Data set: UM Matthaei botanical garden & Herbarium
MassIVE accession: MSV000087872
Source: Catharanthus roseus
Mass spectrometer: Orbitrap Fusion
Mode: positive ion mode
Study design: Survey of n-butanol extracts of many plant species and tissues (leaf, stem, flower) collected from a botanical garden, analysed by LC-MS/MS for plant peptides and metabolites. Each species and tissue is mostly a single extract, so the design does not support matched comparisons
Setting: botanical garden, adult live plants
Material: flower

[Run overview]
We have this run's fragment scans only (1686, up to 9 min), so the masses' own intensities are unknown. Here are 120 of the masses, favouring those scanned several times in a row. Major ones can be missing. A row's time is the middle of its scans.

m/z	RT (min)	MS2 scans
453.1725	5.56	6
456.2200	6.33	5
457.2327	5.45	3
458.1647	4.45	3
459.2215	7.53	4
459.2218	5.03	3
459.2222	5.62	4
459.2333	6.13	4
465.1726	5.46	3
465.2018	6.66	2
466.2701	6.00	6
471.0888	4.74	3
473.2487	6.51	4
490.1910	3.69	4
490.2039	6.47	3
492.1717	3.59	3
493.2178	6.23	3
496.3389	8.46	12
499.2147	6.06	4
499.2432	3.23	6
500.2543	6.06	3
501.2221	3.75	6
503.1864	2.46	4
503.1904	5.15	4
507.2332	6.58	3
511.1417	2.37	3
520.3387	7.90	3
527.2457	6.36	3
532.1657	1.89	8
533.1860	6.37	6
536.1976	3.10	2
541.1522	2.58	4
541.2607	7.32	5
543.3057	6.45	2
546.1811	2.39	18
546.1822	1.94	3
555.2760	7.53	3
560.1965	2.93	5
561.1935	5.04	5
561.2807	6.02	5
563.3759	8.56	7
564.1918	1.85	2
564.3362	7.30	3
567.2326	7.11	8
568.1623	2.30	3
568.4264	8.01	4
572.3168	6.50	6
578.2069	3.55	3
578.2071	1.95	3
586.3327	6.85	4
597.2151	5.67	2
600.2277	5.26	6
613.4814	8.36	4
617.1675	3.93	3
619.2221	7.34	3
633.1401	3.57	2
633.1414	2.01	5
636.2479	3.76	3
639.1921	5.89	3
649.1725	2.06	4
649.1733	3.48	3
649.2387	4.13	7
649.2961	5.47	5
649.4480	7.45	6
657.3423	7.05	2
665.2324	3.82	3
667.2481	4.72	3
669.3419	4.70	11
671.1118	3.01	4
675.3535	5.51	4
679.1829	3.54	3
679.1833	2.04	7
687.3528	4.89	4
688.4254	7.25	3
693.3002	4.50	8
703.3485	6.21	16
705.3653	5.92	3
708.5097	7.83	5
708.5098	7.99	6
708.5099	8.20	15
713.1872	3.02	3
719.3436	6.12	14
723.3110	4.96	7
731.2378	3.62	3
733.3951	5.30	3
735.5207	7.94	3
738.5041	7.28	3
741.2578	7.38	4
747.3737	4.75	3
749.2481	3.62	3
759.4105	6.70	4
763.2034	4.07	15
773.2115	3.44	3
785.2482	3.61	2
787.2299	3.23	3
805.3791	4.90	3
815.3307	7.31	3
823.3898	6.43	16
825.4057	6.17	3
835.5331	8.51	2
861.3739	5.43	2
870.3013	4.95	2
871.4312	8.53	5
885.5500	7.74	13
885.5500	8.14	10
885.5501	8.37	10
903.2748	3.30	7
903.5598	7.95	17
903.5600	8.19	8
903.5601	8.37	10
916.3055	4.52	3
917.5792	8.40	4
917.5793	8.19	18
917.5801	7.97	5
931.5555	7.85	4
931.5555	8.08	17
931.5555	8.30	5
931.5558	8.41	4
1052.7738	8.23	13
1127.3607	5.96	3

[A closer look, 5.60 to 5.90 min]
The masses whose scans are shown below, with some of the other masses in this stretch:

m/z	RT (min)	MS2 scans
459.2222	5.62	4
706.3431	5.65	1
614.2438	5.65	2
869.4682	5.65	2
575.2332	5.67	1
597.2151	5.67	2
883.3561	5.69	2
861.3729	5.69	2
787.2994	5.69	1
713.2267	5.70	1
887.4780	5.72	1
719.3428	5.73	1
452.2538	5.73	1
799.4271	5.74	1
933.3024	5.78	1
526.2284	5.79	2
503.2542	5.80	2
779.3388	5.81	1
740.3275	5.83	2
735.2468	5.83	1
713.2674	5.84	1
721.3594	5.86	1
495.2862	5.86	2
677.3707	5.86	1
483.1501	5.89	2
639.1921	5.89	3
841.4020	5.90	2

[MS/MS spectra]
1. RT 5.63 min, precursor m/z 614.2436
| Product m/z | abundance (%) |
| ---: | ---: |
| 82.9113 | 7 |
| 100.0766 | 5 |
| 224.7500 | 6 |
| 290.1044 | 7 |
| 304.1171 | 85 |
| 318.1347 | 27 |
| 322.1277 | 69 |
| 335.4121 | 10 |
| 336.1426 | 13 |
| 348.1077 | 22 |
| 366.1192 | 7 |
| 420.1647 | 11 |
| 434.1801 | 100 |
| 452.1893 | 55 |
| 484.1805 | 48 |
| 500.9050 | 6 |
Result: Tentative composition C28H40NO14+.
Peak formulas, by exact mass: 100.0766 = C5H10NO+; 304.1171 = C16H18NO5+; 318.1347 = C17H20NO5+; 322.1277 = C16H20NO6+; 336.1426 = C17H22NO6+; 348.1077 = C17H18NO7+; 366.1192 = C17H20NO8+; 420.1647 = C21H26NO8+; 434.1801 = C22H28NO8+; 484.1805 = C22H30NO11+

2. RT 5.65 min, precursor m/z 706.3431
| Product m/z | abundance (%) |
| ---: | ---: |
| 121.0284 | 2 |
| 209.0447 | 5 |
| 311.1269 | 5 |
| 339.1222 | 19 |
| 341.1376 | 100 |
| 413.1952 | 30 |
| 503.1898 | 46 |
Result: Formula candidates: C36H52NO13+ 0.50; C29H57NO16P+ 0.09. The first would be C36H48O13 as [M+NH4]+. Under C36H52NO13+: fragment formulas: 503.1898 C26H31O10+, 413.1952 C24H29O6+, 341.1376 C20H21O5+, 339.1222 C20H19O5+, 311.1269 C19H19O4+, 209.0447 C10H9O5+.

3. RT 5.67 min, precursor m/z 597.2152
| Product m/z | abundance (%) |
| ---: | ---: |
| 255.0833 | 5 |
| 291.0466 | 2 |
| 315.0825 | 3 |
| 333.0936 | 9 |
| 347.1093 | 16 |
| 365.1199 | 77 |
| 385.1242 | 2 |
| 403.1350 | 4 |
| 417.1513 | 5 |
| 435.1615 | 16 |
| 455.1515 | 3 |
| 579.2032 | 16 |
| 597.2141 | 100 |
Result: Likely formula C26H38O14 ([M+Na]+, ion C26H38NaO14+).
Peak formulas, by exact mass: 255.0833 = C10H16NaO6+; 333.0936 = C15H18NaO7+; 347.1093 = C16H20NaO7+; 365.1199 = C16H22NaO8+; 403.1350 = C19H24NaO8+; 417.1513 = C20H26NaO8+; 435.1615 = C20H28NaO9+; 579.2032 = C26H36NaO13+ (loss of H2O); 597.2141 = C26H38NaO14+ precursor

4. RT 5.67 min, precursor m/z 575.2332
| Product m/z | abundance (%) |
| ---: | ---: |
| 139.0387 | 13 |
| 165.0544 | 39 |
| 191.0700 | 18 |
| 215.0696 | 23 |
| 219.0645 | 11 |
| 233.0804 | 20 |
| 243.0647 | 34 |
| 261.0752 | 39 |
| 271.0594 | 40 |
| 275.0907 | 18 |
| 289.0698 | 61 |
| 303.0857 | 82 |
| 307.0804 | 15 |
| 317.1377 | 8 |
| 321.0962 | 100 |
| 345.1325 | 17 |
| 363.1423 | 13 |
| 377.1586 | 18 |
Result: Elutes with scan 3, and together they fit one molecule, C26H38O14, as [M+Na]+ there and [M+H]+ here. That would make the ion C26H39O14+.
Peak formulas, by exact mass: 139.0387 = C7H7O3+; 165.0544 = C9H9O3+; 191.0700 = C11H11O3+; 215.0696 = C13H11O3+; 219.0645 = C12H11O4+; 233.0804 = C13H13O4+; 243.0647 = C14H11O4+; 261.0752 = C14H13O5+; 271.0594 = C15H11O5+; 275.0907 = C15H15O5+; 289.0698 = C15H13O6+; 303.0857 = C16H15O6+; 307.0804 = C15H15O7+; 317.1377 = C18H21O5+; 321.0962 = C16H17O7+; 363.1423 = C19H23O7+; 377.1586 = C20H25O7+

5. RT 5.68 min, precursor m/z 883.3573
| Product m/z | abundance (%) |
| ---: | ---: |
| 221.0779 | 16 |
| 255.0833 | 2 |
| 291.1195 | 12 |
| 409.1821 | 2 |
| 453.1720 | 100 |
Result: The ion is C40H60NaO20+.
Peak formulas, by exact mass: 221.0779 = C10H14NaO4+; 291.1195 = C14H20NaO5+; 453.1720 = C20H30NaO10+

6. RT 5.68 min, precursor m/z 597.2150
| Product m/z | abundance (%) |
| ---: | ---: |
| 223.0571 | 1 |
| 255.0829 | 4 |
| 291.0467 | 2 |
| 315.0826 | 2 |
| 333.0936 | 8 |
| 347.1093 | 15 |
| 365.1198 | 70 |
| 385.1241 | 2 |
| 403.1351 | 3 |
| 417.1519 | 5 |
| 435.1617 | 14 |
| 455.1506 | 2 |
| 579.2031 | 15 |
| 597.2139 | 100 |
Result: Likely formula C26H38O14 ([M+Na]+, ion C26H38NaO14+).
Peak formulas, by exact mass: 255.0829 = C10H16NaO6+; 333.0936 = C15H18NaO7+; 347.1093 = C16H20NaO7+; 365.1198 = C16H22NaO8+; 403.1351 = C19H24NaO8+; 417.1519 = C20H26NaO8+; 435.1617 = C20H28NaO9+; 579.2031 = C26H36NaO13+ (loss of H2O); 597.2139 = C26H38NaO14+ precursor

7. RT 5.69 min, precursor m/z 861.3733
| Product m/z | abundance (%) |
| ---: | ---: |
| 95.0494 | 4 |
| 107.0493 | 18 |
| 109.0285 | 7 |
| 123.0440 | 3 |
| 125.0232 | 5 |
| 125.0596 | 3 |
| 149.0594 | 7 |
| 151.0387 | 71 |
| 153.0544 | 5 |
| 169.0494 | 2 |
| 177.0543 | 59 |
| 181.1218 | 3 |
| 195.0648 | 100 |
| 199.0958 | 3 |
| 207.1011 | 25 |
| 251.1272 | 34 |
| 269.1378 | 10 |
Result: The ion is C40H61O20+. Another ion of the same compound would help confirm this.
Peak formulas, by exact mass: 95.0494 = C6H7O+; 107.0493 = C7H7O+; 109.0285 = C6H5O2+; 125.0232 = C6H5O3+; 149.0594 = C9H9O2+; 151.0387 = C8H7O3+; 153.0544 = C8H9O3+; 177.0543 = C10H9O3+; 195.0648 = C10H11O4+; 207.1011 = C12H15O3+; 251.1272 = C14H19O4+; 269.1378 = C14H21O5+

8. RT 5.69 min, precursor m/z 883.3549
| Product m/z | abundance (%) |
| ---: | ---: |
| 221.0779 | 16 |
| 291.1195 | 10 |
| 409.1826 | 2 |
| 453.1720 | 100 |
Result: The ion is C40H60NaO20+.
Peak formulas, by exact mass: 221.0779 = C10H14NaO4+; 291.1195 = C14H20NaO5+; 453.1720 = C20H30NaO10+

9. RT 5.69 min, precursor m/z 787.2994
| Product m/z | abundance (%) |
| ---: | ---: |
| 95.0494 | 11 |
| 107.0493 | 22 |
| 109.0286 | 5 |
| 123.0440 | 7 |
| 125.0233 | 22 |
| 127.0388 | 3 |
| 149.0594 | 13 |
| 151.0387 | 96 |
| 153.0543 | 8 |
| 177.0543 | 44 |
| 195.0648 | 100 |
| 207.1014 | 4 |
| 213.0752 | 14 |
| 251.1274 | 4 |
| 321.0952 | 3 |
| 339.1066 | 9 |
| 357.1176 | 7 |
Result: Low-mass fragments fit 125.0233 C6H5O3+, 123.0440 C7H7O2+, 107.0493 C7H7O+, 95.0494 C6H7O+.

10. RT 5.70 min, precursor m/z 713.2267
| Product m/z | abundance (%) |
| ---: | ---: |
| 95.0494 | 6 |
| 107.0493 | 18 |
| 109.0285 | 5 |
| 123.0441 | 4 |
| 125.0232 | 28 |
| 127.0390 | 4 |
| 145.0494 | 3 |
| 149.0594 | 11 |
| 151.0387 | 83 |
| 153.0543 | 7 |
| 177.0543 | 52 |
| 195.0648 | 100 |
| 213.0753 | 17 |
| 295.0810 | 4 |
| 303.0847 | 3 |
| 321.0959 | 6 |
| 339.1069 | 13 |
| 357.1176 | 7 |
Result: The ion is C32H41O18+.
Peak formulas, by exact mass: 95.0494 = C6H7O+; 107.0493 = C7H7O+; 109.0285 = C6H5O2+; 123.0441 = C7H7O2+; 125.0232 = C6H5O3+; 127.0390 = C6H7O3+; 149.0594 = C9H9O2+; 151.0387 = C8H7O3+; 153.0543 = C8H9O3+; 177.0543 = C10H9O3+; 195.0648 = C10H11O4+; 213.0753 = C10H13O5+; 321.0959 = C16H17O7+; 339.1069 = C16H19O8+; 357.1176 = C16H21O9+

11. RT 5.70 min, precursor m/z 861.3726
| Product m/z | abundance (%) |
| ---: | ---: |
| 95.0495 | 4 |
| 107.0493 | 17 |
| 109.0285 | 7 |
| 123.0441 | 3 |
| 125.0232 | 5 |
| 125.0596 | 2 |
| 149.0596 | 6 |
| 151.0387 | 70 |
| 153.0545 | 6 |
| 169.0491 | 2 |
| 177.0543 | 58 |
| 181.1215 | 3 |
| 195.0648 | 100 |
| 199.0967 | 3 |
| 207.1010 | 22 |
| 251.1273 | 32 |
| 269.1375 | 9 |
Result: Low-mass fragments fit 153.0545 C8H9O3+, 109.0285 C6H5O2+, 107.0493 C7H7O+.

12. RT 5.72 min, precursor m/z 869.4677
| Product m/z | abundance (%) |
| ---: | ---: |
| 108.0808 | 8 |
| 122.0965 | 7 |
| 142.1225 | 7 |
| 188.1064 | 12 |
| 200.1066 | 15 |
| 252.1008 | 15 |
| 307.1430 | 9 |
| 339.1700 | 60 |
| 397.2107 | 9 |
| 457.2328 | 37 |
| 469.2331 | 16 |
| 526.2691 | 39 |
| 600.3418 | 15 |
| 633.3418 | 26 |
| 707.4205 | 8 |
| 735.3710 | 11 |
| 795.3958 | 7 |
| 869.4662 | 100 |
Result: Low-mass fragments fit 142.1225 C8H16NO+, 122.0965 C8H12N+, 108.0808 C7H10N+.

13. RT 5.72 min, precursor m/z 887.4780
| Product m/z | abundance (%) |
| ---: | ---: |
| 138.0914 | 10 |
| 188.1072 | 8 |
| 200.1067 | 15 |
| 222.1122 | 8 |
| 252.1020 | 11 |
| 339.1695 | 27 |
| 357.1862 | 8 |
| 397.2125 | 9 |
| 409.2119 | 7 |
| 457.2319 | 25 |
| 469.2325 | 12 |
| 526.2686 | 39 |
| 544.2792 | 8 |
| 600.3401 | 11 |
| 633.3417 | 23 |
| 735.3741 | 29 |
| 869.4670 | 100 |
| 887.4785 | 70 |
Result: Losses from the precursor: H2O to 869.4670. Low-mass fragments fit 138.0914 C8H12NO+.

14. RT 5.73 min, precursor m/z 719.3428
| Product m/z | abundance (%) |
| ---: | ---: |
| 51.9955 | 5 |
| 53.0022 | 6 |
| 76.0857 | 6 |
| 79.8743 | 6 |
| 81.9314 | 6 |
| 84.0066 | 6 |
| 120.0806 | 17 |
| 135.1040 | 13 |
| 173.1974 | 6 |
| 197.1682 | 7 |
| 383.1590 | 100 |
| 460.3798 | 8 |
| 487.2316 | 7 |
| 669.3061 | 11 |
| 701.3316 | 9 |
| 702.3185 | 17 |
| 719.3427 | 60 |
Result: Losses from the precursor: NH3 to 702.3185. Low-mass fragments fit 120.0806 C8H10N+.

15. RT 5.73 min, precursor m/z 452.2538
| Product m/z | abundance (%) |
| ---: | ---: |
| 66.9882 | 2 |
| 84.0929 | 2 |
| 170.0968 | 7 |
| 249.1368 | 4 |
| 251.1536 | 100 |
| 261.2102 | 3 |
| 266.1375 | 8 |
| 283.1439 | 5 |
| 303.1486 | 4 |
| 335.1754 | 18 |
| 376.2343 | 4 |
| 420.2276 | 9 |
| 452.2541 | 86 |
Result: Likely formula C26H33N3O4 ([M+H]+, ion C26H34N3O4+).
Peak formulas, by exact mass: 170.0968 = C12H12N+; 251.1536 = C17H19N2+; 266.1375 = C14H20NO4+; 283.1439 = C17H19N2O2+; 335.1754 = C21H23N2O2+; 420.2276 = C25H30N3O3+ (loss of CH4O); 452.2541 = C26H34N3O4+ precursor

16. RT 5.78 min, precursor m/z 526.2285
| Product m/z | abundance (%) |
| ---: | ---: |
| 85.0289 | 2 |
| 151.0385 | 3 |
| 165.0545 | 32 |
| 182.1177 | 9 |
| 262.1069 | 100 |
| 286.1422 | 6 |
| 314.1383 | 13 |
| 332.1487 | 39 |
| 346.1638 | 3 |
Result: Likely formula C25H35NO11 ([M+H]+, ion C25H36NO11+). Class: Prenol lipids.
Peak formulas, by exact mass: 165.0545 = C9H9O3+; 182.1177 = C10H16NO2+; 262.1069 = C14H16NO4+; 286.1422 = C17H20NO3+; 314.1383 = C18H20NO4+; 332.1487 = C18H22NO5+

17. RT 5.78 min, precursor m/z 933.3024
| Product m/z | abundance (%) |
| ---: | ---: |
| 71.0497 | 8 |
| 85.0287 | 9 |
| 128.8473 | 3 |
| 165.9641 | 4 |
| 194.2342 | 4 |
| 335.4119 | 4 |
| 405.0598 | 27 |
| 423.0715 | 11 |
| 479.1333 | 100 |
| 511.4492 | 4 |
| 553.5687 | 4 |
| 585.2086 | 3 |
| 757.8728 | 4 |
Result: Likely formula C44H56O24 ([M+H-2H2O]+, ion C44H53O22+).
Peak formulas, by exact mass: 71.0497 = C4H7O+; 85.0287 = C4H5O2+; 405.0598 = C22H13O8+; 423.0715 = C22H15O9+; 479.1333 = C26H23O9+

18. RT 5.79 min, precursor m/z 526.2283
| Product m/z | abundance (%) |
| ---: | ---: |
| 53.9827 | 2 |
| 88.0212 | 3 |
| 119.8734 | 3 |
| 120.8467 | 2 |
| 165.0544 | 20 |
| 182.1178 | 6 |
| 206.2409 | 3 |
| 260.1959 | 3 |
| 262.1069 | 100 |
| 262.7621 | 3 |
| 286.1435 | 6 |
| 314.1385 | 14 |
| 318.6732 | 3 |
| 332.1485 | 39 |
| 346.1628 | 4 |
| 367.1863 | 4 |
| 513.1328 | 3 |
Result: Likely formula C25H35NO11 ([M+H]+, ion C25H36NO11+).
Peak formulas, by exact mass: 165.0544 = C9H9O3+; 182.1178 = C10H16NO2+; 262.1069 = C14H16NO4+; 286.1435 = C17H20NO3+; 314.1385 = C18H20NO4+; 332.1485 = C18H22NO5+

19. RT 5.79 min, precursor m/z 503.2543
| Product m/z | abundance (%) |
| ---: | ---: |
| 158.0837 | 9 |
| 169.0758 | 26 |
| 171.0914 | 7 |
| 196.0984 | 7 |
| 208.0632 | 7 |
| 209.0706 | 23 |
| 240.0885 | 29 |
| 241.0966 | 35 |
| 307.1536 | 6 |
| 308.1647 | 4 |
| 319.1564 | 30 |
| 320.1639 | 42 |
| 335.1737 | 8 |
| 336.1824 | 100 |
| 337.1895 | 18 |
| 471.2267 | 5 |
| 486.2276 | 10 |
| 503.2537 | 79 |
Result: Tentative composition C30H35N2O5+.
Peak formulas, by exact mass: 169.0758 = C11H9N2+; 171.0914 = C11H11N2+; 209.0706 = C13H9N2O+; 240.0885 = C14H12N2O2+•; 241.0966 = C14H13N2O2+; 307.1536 = C17H23O5+; 308.1647 = C20H22NO2+; 319.1564 = C21H21NO2+•; 320.1639 = C21H22NO2+; 335.1737 = C21H23N2O2+; 336.1824 = C21H24N2O2+•; 337.1895 = C21H25N2O2+; 471.2267 = C29H31N2O4+ (loss of CH4O); 486.2276 = C30H32NO5+ (loss of NH3); 503.2537 = C30H35N2O5+ precursor

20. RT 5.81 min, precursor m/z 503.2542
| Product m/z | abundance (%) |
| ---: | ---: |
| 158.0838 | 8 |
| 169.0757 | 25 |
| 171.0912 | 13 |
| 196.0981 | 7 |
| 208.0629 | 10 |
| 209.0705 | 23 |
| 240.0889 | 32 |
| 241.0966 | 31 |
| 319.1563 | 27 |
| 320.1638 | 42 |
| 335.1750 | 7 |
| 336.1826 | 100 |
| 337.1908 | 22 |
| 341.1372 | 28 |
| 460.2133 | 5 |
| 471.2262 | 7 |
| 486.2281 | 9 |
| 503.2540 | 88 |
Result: Tentative composition C30H35N2O5+.
Peak formulas, by exact mass: 169.0757 = C11H9N2+; 171.0912 = C11H11N2+; 208.0629 = C13H8N2O+•; 209.0705 = C13H9N2O+; 240.0889 = C14H12N2O2+•; 241.0966 = C14H13N2O2+; 319.1563 = C21H21NO2+•; 320.1638 = C21H22NO2+; 335.1750 = C21H23N2O2+; 336.1826 = C21H24N2O2+•; 337.1908 = C21H25N2O2+; 341.1372 = C20H21O5+; 460.2133 = C28H30NO5+ (loss of C2H5N); 471.2262 = C29H31N2O4+ (loss of CH4O); 486.2281 = C30H32NO5+ (loss of NH3); 503.2540 = C30H35N2O5+ precursor

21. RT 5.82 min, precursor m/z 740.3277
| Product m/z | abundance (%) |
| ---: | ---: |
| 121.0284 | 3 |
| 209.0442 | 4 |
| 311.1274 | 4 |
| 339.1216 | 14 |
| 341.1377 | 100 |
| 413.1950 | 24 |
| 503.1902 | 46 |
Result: Formula candidates: C39H50NO13+ 0.49.

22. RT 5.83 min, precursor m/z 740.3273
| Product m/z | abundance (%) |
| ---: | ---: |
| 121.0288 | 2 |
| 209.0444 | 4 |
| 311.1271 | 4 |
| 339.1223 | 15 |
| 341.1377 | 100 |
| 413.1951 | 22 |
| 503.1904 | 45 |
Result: Formula candidates: C39H50NO13+ 0.49.

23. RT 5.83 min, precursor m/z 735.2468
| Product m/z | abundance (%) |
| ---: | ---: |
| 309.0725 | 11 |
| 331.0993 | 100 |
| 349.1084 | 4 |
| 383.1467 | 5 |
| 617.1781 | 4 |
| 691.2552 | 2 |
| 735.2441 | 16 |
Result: Tentative composition C33H44NaO17+.
Peak formulas, by exact mass: 309.0725 = C16H14NaO5+; 331.0993 = C12H20NaO9+; 735.2441 = C33H44NaO17+ precursor

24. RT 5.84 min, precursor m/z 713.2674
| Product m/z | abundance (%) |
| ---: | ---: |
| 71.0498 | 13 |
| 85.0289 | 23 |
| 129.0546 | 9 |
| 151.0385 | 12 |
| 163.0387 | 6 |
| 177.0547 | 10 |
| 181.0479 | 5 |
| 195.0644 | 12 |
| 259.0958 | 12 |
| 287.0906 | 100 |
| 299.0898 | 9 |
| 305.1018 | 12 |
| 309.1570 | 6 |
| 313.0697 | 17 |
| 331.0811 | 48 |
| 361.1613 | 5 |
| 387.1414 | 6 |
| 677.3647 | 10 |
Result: Tentative composition C33H45O17+. Another ion of the same compound would help confirm this.
Peak formulas, by exact mass: 71.0498 = C4H7O+; 85.0289 = C4H5O2+; 129.0546 = C6H9O3+; 151.0385 = C8H7O3+; 163.0387 = C9H7O3+; 177.0547 = C10H9O3+; 195.0644 = C10H11O4+; 259.0958 = C15H15O4+; 287.0906 = C16H15O5+; 299.0898 = C17H15O5+; 305.1018 = C16H17O6+; 313.0697 = C17H13O6+; 331.0811 = C17H15O7+

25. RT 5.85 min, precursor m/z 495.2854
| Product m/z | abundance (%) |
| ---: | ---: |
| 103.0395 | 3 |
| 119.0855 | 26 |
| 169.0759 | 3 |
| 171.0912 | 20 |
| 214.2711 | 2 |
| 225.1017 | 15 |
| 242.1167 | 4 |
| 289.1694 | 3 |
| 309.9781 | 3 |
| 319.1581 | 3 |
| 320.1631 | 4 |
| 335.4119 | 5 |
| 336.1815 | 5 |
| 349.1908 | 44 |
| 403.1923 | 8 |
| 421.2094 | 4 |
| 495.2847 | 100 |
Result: Tentative composition C29H39N2O5+.
Peak formulas, by exact mass: 103.0395 = C4H7O3+; 119.0855 = C9H11+; 169.0759 = C11H9N2+; 171.0912 = C11H11N2+; 225.1017 = C14H13N2O+; 242.1167 = C15H16NO2+; 289.1694 = C20H21N2+; 320.1631 = C21H22NO2+; 336.1815 = C18H26NO5+; 349.1908 = C22H25N2O2+; 495.2847 = C29H39N2O5+ precursor

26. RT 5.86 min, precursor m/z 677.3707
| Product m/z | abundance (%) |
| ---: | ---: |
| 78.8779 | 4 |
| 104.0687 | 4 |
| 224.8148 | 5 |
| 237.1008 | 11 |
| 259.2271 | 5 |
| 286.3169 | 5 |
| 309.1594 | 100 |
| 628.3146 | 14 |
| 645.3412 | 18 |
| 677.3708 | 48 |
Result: The ion is C41H49N4O5+.
Peak formulas, by exact mass: 259.2271 = C15H31O3+; 309.1594 = C19H21N2O2+; 628.3146 = C40H42N3O4+; 645.3412 = C40H45N4O4+ (loss of CH4O); 677.3708 = C41H49N4O5+ precursor

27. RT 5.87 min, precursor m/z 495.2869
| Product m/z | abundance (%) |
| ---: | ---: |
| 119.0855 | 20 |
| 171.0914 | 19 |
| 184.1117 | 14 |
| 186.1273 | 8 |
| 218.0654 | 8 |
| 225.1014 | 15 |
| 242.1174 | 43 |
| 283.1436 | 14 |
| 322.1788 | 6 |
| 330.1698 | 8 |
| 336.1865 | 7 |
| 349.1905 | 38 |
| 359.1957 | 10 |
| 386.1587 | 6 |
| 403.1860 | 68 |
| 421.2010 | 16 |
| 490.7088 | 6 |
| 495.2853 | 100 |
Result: Low-mass fragments fit 171.0914 C11H11N2+, 119.0855 C9H11+.

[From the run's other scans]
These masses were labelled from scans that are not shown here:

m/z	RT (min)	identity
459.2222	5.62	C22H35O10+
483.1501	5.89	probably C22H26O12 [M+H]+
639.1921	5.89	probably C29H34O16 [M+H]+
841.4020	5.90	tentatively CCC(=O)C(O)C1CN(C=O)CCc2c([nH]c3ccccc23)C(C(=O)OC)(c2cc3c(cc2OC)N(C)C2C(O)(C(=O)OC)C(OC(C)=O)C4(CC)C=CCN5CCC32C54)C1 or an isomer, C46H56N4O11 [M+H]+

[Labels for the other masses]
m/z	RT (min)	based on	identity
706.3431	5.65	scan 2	unknown
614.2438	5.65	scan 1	tentatively C28H40NO14+
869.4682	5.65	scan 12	unknown
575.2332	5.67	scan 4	probably C26H38O14 [M+H]+
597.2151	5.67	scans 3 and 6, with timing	probably [M+Na]+ of the molecule that gives 575.2332 (C26H38O14)
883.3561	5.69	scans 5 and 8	C40H60NaO20+
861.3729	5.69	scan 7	probably C40H61O20+
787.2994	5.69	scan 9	unknown
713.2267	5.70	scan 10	C32H41O18+
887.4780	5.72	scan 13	unknown
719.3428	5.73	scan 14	unknown
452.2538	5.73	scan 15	probably C26H33N3O4 [M+H]+
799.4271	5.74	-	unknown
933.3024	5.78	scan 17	probably C44H56O24 [M+H-2H2O]+
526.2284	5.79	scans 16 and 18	probably C25H35NO11 [M+H]+
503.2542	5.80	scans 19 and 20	tentatively C30H35N2O5+
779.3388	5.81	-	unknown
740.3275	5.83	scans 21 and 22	unknown
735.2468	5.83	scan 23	tentatively C33H44NaO17+
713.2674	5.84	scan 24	tentatively C33H45O17+
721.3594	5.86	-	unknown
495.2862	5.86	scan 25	tentatively C29H39N2O5+
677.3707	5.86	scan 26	C41H49N4O5+

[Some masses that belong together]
- At 5.67 min, 2 masses probably come from one molecule, C26H38O14: 575.2332 [M+H]+ and 597.2151 [M+Na]+.